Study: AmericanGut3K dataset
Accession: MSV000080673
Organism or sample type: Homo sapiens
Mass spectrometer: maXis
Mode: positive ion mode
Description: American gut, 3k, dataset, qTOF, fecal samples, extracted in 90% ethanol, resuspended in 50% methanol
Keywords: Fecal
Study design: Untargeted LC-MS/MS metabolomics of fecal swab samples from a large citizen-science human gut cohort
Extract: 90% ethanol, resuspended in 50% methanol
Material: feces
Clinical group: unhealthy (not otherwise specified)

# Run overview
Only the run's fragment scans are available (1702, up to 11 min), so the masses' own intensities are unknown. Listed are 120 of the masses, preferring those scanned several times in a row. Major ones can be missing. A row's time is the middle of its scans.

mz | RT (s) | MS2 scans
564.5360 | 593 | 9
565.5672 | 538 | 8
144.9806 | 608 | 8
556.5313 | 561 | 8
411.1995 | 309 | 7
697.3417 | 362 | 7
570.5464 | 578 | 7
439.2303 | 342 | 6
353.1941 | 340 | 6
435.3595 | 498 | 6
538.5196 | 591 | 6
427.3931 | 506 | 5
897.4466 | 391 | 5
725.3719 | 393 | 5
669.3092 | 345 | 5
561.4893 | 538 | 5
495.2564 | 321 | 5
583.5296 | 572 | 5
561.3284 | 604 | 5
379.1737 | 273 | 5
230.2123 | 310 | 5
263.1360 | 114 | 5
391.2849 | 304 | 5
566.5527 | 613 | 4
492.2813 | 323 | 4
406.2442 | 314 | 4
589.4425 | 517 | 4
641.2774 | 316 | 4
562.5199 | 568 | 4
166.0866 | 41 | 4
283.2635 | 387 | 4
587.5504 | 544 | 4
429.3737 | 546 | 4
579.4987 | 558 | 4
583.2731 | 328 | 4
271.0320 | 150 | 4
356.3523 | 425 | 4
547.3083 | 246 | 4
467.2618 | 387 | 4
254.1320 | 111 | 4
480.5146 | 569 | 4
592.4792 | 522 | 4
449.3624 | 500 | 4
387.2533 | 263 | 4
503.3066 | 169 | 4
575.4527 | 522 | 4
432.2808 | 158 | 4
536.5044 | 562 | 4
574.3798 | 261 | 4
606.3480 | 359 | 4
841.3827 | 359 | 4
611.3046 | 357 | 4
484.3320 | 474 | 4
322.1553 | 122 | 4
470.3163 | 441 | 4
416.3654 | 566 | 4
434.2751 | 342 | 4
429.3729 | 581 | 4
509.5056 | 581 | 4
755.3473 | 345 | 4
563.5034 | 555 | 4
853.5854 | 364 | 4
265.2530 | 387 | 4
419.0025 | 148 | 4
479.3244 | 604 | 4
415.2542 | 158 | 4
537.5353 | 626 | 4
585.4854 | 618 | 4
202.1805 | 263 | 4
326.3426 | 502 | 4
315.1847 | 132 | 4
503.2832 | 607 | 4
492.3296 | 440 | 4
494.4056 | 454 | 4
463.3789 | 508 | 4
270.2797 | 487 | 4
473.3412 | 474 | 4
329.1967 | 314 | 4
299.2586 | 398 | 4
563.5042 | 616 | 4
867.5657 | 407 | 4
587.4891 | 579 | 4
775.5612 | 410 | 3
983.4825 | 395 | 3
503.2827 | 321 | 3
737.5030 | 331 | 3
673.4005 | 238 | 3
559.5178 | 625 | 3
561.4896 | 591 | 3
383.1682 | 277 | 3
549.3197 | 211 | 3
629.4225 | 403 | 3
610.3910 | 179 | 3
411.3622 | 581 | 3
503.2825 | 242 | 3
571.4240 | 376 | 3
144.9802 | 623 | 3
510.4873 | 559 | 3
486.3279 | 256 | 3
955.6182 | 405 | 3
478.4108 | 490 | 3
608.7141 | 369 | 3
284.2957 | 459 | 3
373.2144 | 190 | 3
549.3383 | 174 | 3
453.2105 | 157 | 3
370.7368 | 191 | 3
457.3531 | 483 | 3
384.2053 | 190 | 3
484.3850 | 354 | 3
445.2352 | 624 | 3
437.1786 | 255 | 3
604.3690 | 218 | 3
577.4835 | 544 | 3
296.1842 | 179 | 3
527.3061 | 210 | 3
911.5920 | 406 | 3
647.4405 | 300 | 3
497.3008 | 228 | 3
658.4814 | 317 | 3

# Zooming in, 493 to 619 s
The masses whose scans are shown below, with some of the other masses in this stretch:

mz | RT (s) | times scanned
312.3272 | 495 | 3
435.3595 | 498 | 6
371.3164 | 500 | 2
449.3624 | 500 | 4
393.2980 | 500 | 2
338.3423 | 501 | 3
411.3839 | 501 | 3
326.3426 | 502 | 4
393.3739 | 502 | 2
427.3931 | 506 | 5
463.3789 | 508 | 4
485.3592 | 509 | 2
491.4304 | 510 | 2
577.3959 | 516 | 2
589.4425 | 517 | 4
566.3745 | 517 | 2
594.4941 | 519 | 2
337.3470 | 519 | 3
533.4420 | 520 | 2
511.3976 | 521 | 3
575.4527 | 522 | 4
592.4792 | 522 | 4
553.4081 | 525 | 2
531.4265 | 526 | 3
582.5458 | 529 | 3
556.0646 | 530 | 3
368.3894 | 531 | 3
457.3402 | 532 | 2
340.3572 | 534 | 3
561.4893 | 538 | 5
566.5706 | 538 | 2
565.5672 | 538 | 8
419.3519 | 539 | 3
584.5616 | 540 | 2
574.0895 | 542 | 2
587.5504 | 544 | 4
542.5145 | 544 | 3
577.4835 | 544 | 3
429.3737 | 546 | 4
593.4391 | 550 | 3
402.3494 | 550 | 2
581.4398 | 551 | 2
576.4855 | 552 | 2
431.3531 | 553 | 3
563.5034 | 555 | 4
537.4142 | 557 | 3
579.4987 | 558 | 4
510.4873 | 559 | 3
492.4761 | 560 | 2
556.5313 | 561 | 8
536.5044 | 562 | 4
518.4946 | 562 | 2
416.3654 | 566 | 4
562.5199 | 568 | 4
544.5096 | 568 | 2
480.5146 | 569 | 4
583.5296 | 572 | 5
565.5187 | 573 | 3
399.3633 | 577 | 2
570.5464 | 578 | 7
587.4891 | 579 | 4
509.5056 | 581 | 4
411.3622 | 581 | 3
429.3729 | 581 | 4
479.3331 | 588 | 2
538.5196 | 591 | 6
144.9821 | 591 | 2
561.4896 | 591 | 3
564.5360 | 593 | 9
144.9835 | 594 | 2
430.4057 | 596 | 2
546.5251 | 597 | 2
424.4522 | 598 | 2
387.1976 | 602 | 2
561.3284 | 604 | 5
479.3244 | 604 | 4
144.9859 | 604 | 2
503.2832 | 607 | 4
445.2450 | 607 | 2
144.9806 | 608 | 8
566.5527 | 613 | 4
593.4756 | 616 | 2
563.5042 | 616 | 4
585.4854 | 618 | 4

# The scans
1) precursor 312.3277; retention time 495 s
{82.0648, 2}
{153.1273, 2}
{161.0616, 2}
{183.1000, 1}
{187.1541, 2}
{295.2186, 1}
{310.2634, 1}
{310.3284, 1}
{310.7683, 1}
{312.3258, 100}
Ion formula probably C20H42NO+. A better scan would help confirm this.

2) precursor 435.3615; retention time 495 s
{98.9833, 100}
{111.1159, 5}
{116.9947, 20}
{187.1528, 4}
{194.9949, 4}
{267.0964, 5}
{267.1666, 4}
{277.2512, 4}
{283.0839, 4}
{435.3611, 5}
Tentatively Tris(2-ethylhexyl)phosphate, CCCCC(CC)COP(=O)(OCC(CC)CCCC)OCC(CC)CCCC (C24H51O4P, [M+H]+). Class: Organic phosphoric acids and derivatives.
Assigned peaks:
  435.3611: C24H52O4P+ (precursor)
  111.1159: C8H15+
  98.9833: H4O4P+
Chance of each structure for C24H51O4P [M+H]+:
  Tris(2-ethylhexyl)phosphate, CCCCC(CC)COP(=O)(OCC(CC)CCCC)OCC(CC)CCCC (0.65)
  dodecyl dihexyl phosphate, CCCCCCCCCCCCOP(=O)(OCCCCCC)OCCCCCC (0.05)
  none of these (0.30)

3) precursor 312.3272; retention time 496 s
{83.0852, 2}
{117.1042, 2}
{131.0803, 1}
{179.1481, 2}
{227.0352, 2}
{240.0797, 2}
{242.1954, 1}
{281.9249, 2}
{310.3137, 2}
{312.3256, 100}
Ion formula probably C20H42NO+. A better scan would help confirm this.

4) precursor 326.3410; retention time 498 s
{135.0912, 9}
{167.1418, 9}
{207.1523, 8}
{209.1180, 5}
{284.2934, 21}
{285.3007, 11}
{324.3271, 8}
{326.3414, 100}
Ion formula probably C21H44NO+.
Assigned peaks:
  326.3414: C21H44NO+ (precursor)
  284.2934: C18H38NO+ (C3H6 lost)
  167.1418: C11H19O+
Chance of each structure for C21H43NO [M+H]+:
  N-propan-2-yloctadecanamide, CCCCCCCCCCCCCCCCCC(=O)NC(C)C (0.20)
  16-methyl-N-propan-2-ylheptadecanamide, CC(C)CCCCCCCCCCCCCCC(=O)NC(C)C (0.07)
  N-propyloctadecanamide, CCCCCCCCCCCCCCCCCC(=O)NCCC (0.03)
  none of these (0.70)

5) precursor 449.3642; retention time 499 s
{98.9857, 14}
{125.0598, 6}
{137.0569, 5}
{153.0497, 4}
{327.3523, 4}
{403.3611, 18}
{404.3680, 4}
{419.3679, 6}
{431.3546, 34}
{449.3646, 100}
Composition C28H49O4+; not identified further. A better scan would help confirm this.

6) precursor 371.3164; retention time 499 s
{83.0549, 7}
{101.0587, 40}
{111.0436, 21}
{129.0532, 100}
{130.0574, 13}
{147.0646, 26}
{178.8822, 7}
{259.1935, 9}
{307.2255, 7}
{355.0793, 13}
Composition C22H43O4+; not identified further. A better scan would help confirm this.

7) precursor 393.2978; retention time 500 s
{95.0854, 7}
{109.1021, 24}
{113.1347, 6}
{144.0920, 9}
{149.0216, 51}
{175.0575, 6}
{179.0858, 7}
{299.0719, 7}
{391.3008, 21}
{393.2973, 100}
Ion formula probably C22H42NaO4+. A better scan would help confirm this.

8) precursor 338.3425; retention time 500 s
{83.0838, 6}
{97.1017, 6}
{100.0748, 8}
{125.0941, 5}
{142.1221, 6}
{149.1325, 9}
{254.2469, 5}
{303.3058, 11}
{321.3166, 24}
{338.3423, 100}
Probably FA 22:1 amide, C22H43NO, as [M+H]+.

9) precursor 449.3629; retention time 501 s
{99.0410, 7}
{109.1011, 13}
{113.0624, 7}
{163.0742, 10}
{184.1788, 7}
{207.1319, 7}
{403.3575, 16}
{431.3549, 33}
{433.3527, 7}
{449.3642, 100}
Composition C28H49O4+; not identified further.

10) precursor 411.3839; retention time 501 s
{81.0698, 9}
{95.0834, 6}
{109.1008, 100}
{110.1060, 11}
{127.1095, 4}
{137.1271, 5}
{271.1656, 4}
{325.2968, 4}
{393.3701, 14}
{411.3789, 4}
Composition C26H51O3+; not identified further. A better scan would help confirm this.
Assigned peaks:
  411.3789: C26H51O3+ (precursor)
  393.3701: C26H49O2+ (H2O lost)
  109.1008: C8H13+
  81.0698: C6H9+
Chance of each structure for C26H50O3 [M+H]+:
  4-(oxolan-2-yl)butan-2-yl octadecanoate, CCCCCCCCCCCCCCCCCC(=O)OC(C)CCC1CCCO1 (0.12)
  none of these (0.88)

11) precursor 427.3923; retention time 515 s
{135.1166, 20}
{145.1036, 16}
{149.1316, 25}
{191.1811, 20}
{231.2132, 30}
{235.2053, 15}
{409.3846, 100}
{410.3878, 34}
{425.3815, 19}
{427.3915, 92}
Composition C30H51O+; not identified further. Class: Prenol lipids.
Assigned peaks:
  427.3915: C30H51O+ (precursor)
  409.3846: C30H49+ (H2O lost)
  235.2053: C16H27O+
  149.1316: C11H17+
  135.1166: C10H15+
Chance of each structure for C30H50O [M+H]+:
  obtusifoliol, C=C(CCC(C)C1CCC2(C)C3=C(CCC12C)C1(C)CCC(O)C(C)C1CC3)C(C)C (0.10)
  Germanicol, CC1(C)C=C2C3CCC4C5(C)CCC(O)C(C)(C)C5CCC4(C)C3(C)CCC2(C)CC1 (0.03)
  C=C(C)CCCC(C)C1CCC2(C)C3=C(CCC12C)C1(C)CCC(O)C(C)(C)C1CC3 (0.03)
  none of these (0.84)

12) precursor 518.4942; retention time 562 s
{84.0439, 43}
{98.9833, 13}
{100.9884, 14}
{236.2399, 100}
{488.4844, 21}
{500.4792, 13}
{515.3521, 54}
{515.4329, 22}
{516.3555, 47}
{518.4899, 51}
Ion formula probably C34H64NO2+. Some main peaks are unassigned, so the spectrum may be mixed.

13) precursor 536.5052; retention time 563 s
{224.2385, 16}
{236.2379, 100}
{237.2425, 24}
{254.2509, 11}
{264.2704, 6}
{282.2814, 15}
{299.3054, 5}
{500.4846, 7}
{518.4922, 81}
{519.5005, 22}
C34H66NO3+; most likely C34H65NO3 as [M+H]+. No structure assigned. Class: Sphingolipids. A better scan would help confirm this.
Assigned peaks:
  518.4922: C34H64NO2+ (H2O lost)
  500.4846: C34H62NO+ (2 H2O lost)
  236.2379: C16H30N+

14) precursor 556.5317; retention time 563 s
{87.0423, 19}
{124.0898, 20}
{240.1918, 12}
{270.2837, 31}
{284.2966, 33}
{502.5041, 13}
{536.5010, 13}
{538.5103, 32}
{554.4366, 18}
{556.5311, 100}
Composition C34H70NO4+; not identified further. A better scan would help confirm this.

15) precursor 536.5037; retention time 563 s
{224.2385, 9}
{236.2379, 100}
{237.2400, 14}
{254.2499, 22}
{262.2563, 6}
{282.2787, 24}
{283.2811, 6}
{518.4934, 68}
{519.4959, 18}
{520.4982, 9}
C34H66NO3+; most likely C34H65NO3 as [M+H]+. No structure assigned. Class: Sphingolipids. A better scan would help confirm this.
Assigned peaks:
  518.4934: C34H64NO2+ (H2O lost)
  282.2787: C18H36NO+
  236.2379: C16H30N+

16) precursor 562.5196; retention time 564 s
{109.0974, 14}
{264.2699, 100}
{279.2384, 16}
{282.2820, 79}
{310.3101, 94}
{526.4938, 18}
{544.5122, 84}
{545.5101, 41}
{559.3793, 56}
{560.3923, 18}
Composition C36H68NO3+; not identified further. A better scan would help confirm this.

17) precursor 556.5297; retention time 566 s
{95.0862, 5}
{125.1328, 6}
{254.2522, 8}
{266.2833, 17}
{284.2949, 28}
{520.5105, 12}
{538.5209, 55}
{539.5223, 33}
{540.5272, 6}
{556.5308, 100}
Probably Cer 34:0;O3, C34H69NO4, as [M+H]+.
Assigned peaks:
  556.5308: C34H70NO4+ (precursor)
  538.5209: C34H68NO3+ (H2O lost)
  520.5105: C34H66NO2+ (2 H2O lost)
  284.2949: C18H38NO+
  266.2833: C18H36N+
  125.1328: C9H17+
  95.0862: C7H11+

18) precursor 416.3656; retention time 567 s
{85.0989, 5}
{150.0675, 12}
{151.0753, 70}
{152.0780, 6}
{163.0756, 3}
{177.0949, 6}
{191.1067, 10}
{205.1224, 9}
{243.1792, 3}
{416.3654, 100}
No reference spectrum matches. Tentative formulas, best first: C24H51NO2P+, score 0.11.

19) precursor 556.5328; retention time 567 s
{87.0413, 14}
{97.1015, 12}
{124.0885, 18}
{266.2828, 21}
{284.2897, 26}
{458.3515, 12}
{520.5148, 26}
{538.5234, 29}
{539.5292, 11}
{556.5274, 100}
Composition C34H70NO4+; not identified further. A better scan would help confirm this.

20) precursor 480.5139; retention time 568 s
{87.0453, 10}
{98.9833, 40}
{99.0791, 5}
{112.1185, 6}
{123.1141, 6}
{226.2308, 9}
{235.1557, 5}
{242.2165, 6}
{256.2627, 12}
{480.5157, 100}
Ion formula probably C32H66NO+. A better scan would help confirm this.

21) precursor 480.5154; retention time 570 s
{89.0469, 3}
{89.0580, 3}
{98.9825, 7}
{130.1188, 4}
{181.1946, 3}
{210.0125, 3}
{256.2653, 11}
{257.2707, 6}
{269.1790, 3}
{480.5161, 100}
Ion formula probably C32H66NO+.

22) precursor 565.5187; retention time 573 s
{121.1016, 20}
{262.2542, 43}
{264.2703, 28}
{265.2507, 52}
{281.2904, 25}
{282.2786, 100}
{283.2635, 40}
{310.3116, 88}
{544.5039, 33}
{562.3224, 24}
Ion formula probably C36H69O4+. Some main peaks are unassigned, so the spectrum may be mixed.

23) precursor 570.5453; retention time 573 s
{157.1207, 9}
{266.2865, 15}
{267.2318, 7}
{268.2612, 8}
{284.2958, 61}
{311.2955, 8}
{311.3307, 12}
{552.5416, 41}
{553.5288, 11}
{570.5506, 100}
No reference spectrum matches. No formula scored well.

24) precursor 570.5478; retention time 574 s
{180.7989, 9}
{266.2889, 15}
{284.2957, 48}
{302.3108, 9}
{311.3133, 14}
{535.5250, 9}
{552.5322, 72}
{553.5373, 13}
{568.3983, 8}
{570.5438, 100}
Ion formula probably C35H72NO4+.
Assigned peaks:
  570.5438: C35H72NO4+ (precursor)
  552.5322: C35H70NO3+ (H2O lost)
  284.2957: C18H38NO+

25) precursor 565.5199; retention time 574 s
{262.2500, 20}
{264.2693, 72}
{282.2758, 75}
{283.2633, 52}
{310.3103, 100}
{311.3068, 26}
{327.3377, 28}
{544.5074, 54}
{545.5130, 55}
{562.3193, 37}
Ion formula probably C36H69O4+. Some main peaks are unassigned, so the spectrum may be mixed.

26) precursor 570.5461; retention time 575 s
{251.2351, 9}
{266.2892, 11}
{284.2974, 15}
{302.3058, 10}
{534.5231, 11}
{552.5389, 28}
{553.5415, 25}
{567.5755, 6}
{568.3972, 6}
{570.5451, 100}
Ion formula probably C35H72NO4+.

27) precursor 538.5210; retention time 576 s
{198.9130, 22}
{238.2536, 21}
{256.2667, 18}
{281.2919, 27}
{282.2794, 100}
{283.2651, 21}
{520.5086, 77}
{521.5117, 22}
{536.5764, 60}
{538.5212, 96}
C34H68NO3+; most likely C34H67NO3 as [M+H]+. No structure assigned.
Assigned peaks:
  538.5212: C34H68NO3+ (precursor)
  520.5086: C34H66NO2+ (H2O lost)
  282.2794: C18H36NO+
  238.2536: C16H32N+

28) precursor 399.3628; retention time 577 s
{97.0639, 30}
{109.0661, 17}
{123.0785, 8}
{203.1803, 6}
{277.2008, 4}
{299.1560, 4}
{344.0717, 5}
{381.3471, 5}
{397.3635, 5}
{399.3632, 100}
C28H47O+; most likely C28H46O as [M+H]+. No structure assigned.

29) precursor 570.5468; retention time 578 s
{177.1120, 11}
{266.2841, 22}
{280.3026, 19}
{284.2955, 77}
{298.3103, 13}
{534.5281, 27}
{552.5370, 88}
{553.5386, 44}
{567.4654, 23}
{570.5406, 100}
C35H72NO4+; most likely C35H71NO4 as [M+H]+. No structure assigned. Class: Sphingolipids.
Assigned peaks:
  570.5406: C35H72NO4+ (precursor)
  552.5370: C35H70NO3+ (H2O lost)
  298.3103: C19H40NO+
  284.2955: C18H38NO+
  266.2841: C18H36N+

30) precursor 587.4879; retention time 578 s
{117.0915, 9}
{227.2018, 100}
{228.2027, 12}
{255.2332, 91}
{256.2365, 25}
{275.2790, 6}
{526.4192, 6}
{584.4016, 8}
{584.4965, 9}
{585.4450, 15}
Ion formula probably C34H67O7+. A better scan would help confirm this.

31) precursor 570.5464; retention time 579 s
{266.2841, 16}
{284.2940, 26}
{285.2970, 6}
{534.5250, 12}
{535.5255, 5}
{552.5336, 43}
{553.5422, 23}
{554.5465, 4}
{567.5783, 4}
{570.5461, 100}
Tentatively the lipid Cer 35:0;O3 (C35H71NO4, [M+H]+).
Assigned peaks:
  570.5461: C35H72NO4+ (precursor)
  552.5336: C35H70NO3+ (H2O lost)
  534.5250: C35H68NO2+ (2 H2O lost)
  284.2940: C18H38NO+
  266.2841: C18H36N+

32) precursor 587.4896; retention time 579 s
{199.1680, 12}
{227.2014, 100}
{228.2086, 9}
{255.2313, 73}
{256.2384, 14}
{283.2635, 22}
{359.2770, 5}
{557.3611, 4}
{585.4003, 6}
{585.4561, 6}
C34H67O7+; most likely C34H66O7 as [M+H]+. No structure assigned.
Assigned peaks:
  359.2770: C20H39O5+
  283.2635: C18H35O2+
  255.2313: C16H31O2+
  227.2014: C14H27O2+
  199.1680: C12H23O2+
Chance of each structure for C34H66O7 [M+H]+:
  CCCCCCCCCCCCCC(=O)OCCOCCOCCOCCOC(=O)CCCCCCCCCCC (in silico) (0.21)
  none of these (0.79)

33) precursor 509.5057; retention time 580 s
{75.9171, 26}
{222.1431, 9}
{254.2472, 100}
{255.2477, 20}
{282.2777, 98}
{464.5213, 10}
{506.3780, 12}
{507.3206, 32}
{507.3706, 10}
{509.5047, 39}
Ion formula probably C32H65N2O2+. A better scan would help confirm this.
Assigned peaks:
  509.5047: C32H65N2O2+ (precursor)
  282.2777: C18H36NO+
  254.2472: C16H32NO+
Chance of each structure for C32H64N2O2 [M+H]+:
  N-[2-(tetradecanoylamino)ethyl]hexadecanamide, CCCCCCCCCCCCCCCC(=O)NCCNC(=O)CCCCCCCCCCCCC (0.09)
  N-[4-(tetradecanoylamino)butyl]tetradecanamide, CCCCCCCCCCCCCC(=O)NCCCCNC(=O)CCCCCCCCCCCCC (0.03)
  none of these (0.88)

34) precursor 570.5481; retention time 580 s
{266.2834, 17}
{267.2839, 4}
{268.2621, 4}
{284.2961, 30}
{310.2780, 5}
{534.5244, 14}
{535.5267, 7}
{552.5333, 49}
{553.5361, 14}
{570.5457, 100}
C35H72NO4+; most likely C35H71NO4 as [M+H]+. No structure assigned. Class: Sphingolipids. A better scan would help confirm this.
Assigned peaks:
  570.5457: C35H72NO4+ (precursor)
  552.5333: C35H70NO3+ (H2O lost)
  534.5244: C35H68NO2+ (2 H2O lost)
  268.2621: C17H34NO+
  266.2834: C18H36N+

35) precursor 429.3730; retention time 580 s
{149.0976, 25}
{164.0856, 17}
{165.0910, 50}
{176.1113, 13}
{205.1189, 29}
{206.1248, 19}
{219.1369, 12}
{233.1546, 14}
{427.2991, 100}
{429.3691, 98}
Ion formula probably C29H49O2+.

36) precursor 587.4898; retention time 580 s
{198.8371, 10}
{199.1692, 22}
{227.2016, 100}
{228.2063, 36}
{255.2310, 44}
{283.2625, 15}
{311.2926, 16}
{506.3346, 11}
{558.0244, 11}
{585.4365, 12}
Ion formula probably C34H67O7+.

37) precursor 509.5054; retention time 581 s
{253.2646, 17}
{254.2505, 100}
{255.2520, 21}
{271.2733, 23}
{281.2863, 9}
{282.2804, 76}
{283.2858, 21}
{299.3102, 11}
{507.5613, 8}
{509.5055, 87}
Ion formula probably C32H65N2O2+. A better scan would help confirm this.

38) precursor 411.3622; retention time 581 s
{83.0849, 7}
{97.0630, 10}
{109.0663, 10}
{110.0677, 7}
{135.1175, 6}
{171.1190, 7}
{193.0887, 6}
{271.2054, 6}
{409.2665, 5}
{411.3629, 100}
Ion formula probably C29H47O+.

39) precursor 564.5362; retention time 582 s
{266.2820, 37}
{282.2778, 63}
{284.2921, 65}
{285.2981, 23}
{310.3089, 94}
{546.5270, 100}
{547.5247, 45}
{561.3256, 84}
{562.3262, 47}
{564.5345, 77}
Composition C36H70NO3+; not identified further. A better scan would help confirm this.

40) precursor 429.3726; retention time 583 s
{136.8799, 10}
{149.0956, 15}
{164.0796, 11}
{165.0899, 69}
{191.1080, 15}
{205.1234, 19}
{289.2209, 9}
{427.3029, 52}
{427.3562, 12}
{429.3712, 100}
Composition C29H49O2+; not identified further.

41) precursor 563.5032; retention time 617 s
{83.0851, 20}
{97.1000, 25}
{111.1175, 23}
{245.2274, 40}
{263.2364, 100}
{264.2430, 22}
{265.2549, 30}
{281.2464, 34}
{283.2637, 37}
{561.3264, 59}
Composition C36H67O4+; not identified further. Class: Fatty Acyls.
Assigned peaks:
  283.2637: C18H35O2+
  281.2464: C18H33O2+
  263.2364: C18H31O+
  245.2274: C18H29+
  111.1175: C8H15+
  97.1000: C7H13+
  83.0851: C6H11+

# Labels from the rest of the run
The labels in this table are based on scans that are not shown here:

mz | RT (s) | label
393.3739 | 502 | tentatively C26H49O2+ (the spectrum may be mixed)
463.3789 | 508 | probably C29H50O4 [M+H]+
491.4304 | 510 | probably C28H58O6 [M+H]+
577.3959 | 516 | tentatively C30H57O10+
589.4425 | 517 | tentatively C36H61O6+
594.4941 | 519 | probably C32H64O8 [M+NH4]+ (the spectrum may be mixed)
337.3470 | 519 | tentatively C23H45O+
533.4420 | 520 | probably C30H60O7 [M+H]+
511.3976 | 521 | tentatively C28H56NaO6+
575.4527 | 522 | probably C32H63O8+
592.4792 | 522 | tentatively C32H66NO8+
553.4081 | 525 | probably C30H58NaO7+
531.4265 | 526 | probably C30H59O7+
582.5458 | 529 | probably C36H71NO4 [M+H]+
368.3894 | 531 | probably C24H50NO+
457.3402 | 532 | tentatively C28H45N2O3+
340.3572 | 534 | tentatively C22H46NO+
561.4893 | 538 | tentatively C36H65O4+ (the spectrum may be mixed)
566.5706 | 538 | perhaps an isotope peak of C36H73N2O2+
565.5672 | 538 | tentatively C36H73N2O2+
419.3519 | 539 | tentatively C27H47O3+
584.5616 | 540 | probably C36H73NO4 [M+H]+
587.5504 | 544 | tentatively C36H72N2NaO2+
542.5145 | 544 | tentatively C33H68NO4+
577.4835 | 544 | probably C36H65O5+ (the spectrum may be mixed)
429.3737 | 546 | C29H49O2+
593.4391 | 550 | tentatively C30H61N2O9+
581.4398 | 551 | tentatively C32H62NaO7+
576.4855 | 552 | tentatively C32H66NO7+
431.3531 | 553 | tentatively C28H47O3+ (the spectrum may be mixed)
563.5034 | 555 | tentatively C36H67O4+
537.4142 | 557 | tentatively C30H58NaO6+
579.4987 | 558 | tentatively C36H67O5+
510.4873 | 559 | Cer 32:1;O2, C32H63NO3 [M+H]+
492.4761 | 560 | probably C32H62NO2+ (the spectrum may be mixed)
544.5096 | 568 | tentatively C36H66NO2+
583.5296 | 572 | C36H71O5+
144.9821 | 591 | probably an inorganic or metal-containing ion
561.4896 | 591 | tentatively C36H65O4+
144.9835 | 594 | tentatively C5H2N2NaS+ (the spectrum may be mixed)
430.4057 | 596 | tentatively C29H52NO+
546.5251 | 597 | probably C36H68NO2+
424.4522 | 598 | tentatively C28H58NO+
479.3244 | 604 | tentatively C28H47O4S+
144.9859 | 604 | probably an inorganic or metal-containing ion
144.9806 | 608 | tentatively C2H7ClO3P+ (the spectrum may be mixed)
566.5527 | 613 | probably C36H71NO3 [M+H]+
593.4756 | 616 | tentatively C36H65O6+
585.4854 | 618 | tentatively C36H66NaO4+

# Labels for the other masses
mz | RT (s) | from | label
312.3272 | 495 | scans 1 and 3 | tentatively C20H42NO+
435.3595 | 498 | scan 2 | tentatively Tris(2-ethylhexyl)phosphate, C24H51O4P [M+H]+, usually a lab contaminant
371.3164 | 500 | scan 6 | probably C22H43O4+
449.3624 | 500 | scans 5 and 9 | probably C28H49O4+
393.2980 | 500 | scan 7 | tentatively C22H42NaO4+
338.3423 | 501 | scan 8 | likely FA 22:1 amide, C22H43NO [M+H]+, usually a lab contaminant
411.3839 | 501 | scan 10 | probably C26H51O3+
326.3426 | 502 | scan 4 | tentatively C21H44NO+
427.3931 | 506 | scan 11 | C30H51O+
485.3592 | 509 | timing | probably [M+Na]+ of the molecule that gives 463.3789 (C29H50O4)
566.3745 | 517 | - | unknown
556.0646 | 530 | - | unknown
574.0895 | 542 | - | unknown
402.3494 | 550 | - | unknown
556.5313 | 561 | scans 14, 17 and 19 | likely Cer 34:0;O3, C34H69NO4 [M+H]+
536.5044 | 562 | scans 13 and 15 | probably C34H65NO3 [M+H]+
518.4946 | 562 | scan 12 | tentatively C34H64NO2+ (the spectrum may be mixed)
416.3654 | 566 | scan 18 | unknown
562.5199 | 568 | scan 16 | probably C36H68NO3+
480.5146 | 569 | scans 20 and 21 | tentatively C32H66NO+
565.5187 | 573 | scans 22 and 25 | tentatively C36H69O4+ (the spectrum may be mixed)
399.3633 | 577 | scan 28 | probably C28H46O [M+H]+
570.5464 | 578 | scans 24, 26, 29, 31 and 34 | tentatively Cer 35:0;O3, C35H71NO4 [M+H]+
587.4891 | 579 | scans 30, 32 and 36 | probably C34H66O7 [M+H]+
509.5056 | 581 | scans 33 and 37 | tentatively C32H65N2O2+
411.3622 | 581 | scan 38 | tentatively C29H47O+
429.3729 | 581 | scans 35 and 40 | tentatively C29H49O2+
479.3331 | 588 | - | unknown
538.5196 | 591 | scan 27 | probably C34H67NO3 [M+H]+
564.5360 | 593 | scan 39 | probably C36H70NO3+
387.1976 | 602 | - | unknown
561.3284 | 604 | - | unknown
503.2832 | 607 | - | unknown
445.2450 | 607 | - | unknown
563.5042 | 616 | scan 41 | C36H67O4+

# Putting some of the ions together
- At 508 s, 2 masses probably come from one molecule, C29H50O4: 463.3789 [M+H]+ and 485.3592 [M+Na]+.